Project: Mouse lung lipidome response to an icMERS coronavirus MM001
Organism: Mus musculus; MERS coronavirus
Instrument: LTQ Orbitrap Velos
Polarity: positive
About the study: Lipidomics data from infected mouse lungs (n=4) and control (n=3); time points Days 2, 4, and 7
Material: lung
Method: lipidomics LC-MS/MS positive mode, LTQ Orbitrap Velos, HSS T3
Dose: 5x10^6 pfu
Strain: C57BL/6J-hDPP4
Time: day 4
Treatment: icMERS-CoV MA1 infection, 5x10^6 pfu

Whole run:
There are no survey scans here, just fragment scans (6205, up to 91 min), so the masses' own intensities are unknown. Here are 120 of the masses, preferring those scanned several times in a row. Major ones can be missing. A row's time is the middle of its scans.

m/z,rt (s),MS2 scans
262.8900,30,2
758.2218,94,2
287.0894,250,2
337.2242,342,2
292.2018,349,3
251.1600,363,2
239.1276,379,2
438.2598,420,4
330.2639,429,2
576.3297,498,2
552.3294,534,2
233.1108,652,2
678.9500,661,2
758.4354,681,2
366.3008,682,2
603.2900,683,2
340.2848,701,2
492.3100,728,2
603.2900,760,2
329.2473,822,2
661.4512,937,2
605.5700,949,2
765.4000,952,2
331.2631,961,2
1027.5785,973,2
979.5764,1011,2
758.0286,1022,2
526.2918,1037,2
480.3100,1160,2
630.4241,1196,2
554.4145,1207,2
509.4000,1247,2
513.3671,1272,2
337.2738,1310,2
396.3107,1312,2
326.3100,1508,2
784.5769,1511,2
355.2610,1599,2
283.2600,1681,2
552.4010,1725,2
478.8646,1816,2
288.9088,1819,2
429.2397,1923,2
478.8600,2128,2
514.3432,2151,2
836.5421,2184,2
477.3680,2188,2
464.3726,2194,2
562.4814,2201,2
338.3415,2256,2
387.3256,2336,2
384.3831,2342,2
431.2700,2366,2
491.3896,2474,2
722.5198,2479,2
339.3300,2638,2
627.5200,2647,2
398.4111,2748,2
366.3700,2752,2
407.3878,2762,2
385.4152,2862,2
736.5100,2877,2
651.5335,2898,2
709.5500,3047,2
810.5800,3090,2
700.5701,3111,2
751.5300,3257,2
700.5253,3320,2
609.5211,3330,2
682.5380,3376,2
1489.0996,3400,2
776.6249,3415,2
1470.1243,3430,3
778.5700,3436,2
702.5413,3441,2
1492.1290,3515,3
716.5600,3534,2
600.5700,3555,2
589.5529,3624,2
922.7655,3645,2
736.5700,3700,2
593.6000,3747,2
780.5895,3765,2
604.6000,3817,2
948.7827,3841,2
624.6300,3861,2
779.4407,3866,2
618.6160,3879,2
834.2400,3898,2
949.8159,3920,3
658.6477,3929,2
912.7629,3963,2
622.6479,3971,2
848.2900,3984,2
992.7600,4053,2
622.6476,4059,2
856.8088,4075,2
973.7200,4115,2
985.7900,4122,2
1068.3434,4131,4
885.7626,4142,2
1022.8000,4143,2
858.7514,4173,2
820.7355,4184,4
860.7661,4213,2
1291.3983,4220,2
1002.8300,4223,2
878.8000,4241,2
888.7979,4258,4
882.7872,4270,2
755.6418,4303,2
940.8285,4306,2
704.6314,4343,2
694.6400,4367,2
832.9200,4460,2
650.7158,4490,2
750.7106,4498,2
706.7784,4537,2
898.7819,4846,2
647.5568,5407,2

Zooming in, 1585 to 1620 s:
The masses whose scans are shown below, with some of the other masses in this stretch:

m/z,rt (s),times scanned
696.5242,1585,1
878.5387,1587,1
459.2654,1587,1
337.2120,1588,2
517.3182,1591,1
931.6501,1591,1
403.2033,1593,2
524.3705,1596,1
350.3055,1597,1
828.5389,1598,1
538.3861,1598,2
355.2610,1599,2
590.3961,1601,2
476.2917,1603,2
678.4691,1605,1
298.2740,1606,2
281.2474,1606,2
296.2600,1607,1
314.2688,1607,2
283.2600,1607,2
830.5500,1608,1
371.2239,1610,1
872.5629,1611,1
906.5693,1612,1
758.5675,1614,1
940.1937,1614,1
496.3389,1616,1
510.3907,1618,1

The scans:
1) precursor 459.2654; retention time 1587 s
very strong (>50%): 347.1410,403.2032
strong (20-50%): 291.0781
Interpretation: Best ion formula, uncertain: C27H40O4P+. Estimated probability 0.54.
Peak assignments: 403.2032 = C23H32O4P+ (C4H8 lost); 347.1410 = C19H24O4P+; 291.0781 = C15H16O4P+

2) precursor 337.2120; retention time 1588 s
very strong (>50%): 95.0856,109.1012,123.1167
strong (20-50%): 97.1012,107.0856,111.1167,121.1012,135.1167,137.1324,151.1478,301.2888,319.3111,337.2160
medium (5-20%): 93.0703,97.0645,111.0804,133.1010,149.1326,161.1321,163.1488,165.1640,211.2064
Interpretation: Small ions: 165.1640 C12H21+, 163.1488 C12H19+, 161.1321 C12H17+, 151.1478 C11H19+, 149.1326 C11H17+, 137.1324 C10H17+, 135.1167 C10H15+, 133.1010 C10H13+, 123.1167 C9H15+, 121.1012 C9H13+, 111.1167 C8H15+, 109.1012 C8H13+, 107.0856 C8H11+, 97.1012 C7H13+, 95.0856 C7H11+, 93.0703 C7H9+. Formula candidates: C16H34O5P+ 0.12. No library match.

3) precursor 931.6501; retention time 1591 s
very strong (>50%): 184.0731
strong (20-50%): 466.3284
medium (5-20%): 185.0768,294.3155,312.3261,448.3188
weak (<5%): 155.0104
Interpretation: A weak lead: LPE O-18:1, C23H48NO6P, [2M+H]+. Another ion of the same compound would help confirm this. Estimated probability 0.50.
Peak assignments: 312.3261 = C20H42NO+; 294.3155 = C20H40N+; 184.0731 = C5H15NO4P+

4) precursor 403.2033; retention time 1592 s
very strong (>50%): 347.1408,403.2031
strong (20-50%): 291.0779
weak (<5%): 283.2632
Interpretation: Best ion formula, uncertain: C23H32O4P+. Estimated probability 0.60.
Chance of each structure for C23H31O4P [M+H]+: Cc1cc2c(c(C(C)(C)C)c1)OP(=O)(O)Oc1c(cc(C)cc1C(C)(C)C)C2 31%; other 69%
Peak assignments: 403.2031 = precursor; 347.1408 = C19H24O4P+ (C4H8 lost); 291.0779 = C15H16O4P+

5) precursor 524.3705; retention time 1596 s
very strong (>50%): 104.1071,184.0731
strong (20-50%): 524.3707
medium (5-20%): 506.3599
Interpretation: Level 3: LPC 18:0 | C26H54NO7P | [M+H]+.
Peak assignments: 524.3707 = precursor; 506.3599 = C26H53NO6P+ (H2O lost); 184.0731 = C5H15NO4P+; 104.1071 = C5H14NO+

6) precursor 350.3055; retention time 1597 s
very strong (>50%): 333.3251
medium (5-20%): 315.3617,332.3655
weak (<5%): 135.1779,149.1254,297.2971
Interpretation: The ion is C22H40NO2+. This scan alone may not settle the call. Some main peaks are unassigned, so the spectrum may be mixed.

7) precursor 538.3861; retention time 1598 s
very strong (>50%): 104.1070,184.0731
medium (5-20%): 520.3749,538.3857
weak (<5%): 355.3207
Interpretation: Level 3: LPC 19:0 | C27H56NO7P | [M+H]+. Branching and the place of the chain on the backbone are not determined.
Peak assignments: 538.3857 = precursor; 520.3749 = C27H55NO6P+ (H2O lost); 184.0731 = C5H15NO4P+; 104.1070 = C5H14NO+

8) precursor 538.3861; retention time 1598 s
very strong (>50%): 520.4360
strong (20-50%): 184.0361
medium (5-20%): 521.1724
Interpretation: Best ion formula, uncertain: C27H57NO7P+. Some main peaks are unassigned, so the spectrum may be mixed.

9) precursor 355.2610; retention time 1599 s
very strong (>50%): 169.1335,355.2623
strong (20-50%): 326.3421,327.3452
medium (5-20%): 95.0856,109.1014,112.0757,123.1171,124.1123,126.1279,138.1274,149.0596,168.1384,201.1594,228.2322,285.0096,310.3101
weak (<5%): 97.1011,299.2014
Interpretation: Best ion formula, uncertain: C22H36NaO2+. Another ion of the same compound would help confirm this.

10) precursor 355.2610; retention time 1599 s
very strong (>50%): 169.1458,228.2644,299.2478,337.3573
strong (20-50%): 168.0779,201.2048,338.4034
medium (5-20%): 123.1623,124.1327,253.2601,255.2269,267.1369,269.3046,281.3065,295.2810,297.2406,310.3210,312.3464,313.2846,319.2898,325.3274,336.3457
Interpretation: Best ion formula, uncertain: C22H36NaO2+. Another ion of the same compound would help confirm this.

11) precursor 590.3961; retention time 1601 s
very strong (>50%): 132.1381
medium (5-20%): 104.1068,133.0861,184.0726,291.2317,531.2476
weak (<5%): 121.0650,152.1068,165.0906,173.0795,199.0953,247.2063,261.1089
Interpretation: Small ions: 132.1381 C7H18NO+, 104.1068 C5H14NO+. Formula: undetermined. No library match.

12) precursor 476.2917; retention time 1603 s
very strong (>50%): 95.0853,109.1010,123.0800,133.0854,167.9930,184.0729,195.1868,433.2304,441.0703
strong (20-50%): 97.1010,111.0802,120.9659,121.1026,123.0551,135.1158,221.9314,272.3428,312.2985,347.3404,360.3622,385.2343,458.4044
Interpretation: Small ions: 109.1010 C8H13+, 97.1010 C7H13+, 95.0853 C7H11+. Formula: undetermined. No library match.

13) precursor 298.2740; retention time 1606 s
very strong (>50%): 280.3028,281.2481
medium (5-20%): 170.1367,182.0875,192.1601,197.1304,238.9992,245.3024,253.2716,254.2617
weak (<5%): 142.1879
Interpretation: The ion is C18H36NO2+. Some main peaks are unassigned, so the spectrum may be mixed.

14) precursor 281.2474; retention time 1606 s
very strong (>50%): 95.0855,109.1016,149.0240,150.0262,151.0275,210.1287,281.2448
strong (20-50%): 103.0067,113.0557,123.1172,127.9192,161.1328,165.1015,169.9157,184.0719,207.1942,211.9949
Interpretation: Small ions: 123.1172 C9H15+, 109.1016 C8H13+, 95.0855 C7H11+. Formula: undetermined. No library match.

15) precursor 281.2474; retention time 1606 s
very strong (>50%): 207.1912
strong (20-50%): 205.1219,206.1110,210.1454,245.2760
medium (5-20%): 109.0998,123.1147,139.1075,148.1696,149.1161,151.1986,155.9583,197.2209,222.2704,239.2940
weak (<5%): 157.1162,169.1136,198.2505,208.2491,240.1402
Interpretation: The ion is C18H33O2+. Another ion of the same compound would help confirm this. Some main peaks are unassigned, so the spectrum may be mixed.

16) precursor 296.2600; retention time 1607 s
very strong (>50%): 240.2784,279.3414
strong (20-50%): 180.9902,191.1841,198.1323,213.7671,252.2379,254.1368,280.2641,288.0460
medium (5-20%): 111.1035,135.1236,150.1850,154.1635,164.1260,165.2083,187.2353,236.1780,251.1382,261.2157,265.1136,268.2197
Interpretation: Best ion formula, uncertain: C18H34NO2+. Another ion of the same compound would help confirm this.

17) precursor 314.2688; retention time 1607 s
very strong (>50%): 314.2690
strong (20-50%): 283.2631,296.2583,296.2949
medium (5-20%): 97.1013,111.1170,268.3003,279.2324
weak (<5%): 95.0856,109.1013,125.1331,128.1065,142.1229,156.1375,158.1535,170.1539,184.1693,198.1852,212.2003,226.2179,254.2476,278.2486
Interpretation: C18H36NO3+; most likely C18H35NO3 as [M+H]+. No structure assigned.

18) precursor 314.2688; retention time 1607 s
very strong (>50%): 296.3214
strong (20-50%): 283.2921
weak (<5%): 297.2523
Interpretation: Best ion formula, uncertain: C18H36NO3+. Some main peaks are unassigned, so the spectrum may be mixed.

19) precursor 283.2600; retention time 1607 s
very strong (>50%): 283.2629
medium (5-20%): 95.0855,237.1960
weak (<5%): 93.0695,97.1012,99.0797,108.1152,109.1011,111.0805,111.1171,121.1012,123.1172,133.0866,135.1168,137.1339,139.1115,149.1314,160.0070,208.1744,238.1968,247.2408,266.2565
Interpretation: Formula: undetermined. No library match.

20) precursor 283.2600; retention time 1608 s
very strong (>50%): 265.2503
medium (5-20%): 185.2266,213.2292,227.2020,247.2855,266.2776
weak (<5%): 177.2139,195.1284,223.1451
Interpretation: Best ion formula, uncertain: C16H36NaO2+. Estimated probability 0.53.
Peak assignments: 265.2503 = C16H34NaO+ (H2O lost); 185.2266 = C13H29+ (C3H7NaO2 lost)

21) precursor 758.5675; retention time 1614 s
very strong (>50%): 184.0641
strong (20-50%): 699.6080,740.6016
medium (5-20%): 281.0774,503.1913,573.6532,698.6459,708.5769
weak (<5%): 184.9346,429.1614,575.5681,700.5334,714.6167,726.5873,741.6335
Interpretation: Best ion formula, uncertain: C42H81NO8P+. Estimated probability 0.88. Likely class: Glycerophospholipids.
Peak assignments: 281.0774 = C10H18O7P+

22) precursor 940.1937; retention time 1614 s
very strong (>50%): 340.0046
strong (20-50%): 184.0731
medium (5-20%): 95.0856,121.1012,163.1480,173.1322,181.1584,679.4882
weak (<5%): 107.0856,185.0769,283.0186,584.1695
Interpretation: Small ions: 173.1322 C13H17+, 163.1480 C12H19+, 121.1012 C9H13+, 95.0856 C7H11+. Formula: undetermined. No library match.

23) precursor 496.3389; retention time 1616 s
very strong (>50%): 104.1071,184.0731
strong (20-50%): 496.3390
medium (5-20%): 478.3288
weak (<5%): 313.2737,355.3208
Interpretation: Lipid: LPC 16:0 (C24H50NO7P, [M+H]+).
Peak assignments: 496.3390 = precursor; 478.3288 = C24H49NO6P+ (H2O lost); 355.3208 = C22H43O3+; 184.0731 = C5H15NO4P+; 104.1071 = C5H14NO+

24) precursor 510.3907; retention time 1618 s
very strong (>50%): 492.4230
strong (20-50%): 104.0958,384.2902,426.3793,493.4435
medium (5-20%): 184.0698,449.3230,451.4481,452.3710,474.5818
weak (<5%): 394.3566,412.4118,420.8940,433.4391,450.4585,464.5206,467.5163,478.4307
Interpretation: The ion is C26H57NO6P+. This scan alone may not settle the call.

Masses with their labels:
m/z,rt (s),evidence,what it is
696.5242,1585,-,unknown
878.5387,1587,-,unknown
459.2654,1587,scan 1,tentatively C27H40O4P+
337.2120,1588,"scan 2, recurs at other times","unknown (perhaps background, or a peak's tail)"
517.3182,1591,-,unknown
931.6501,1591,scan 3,"tentatively LPE O-18:1, C23H48NO6P [2M+H]+"
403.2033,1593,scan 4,tentatively C23H32O4P+
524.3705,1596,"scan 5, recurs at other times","LPC 18:0, C26H54NO7P [M+H]+ (perhaps background, or a peak's tail)"
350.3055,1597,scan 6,probably C22H40NO2+ (the spectrum may be mixed)
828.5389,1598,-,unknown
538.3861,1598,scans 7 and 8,"LPC 19:0, C27H56NO7P [M+H]+"
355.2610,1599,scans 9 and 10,tentatively C22H36NaO2+
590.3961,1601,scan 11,unknown
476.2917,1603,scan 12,unknown
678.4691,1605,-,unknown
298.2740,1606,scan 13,probably C18H36NO2+ (the spectrum may be mixed)
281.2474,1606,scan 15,probably C18H33O2+ (the spectrum may be mixed)
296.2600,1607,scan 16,tentatively C18H34NO2+
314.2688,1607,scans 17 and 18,probably C18H35NO3 [M+H]+
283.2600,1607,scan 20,tentatively C16H36NaO2+
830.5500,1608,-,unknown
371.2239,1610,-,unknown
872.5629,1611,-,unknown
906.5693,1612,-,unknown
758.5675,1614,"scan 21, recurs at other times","tentatively C42H81NO8P+ (perhaps background, or a peak's tail)"
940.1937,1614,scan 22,unknown
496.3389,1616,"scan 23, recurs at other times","LPC 16:0, C24H50NO7P [M+H]+ (perhaps background, or a peak's tail)"
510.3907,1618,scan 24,probably C26H57NO6P+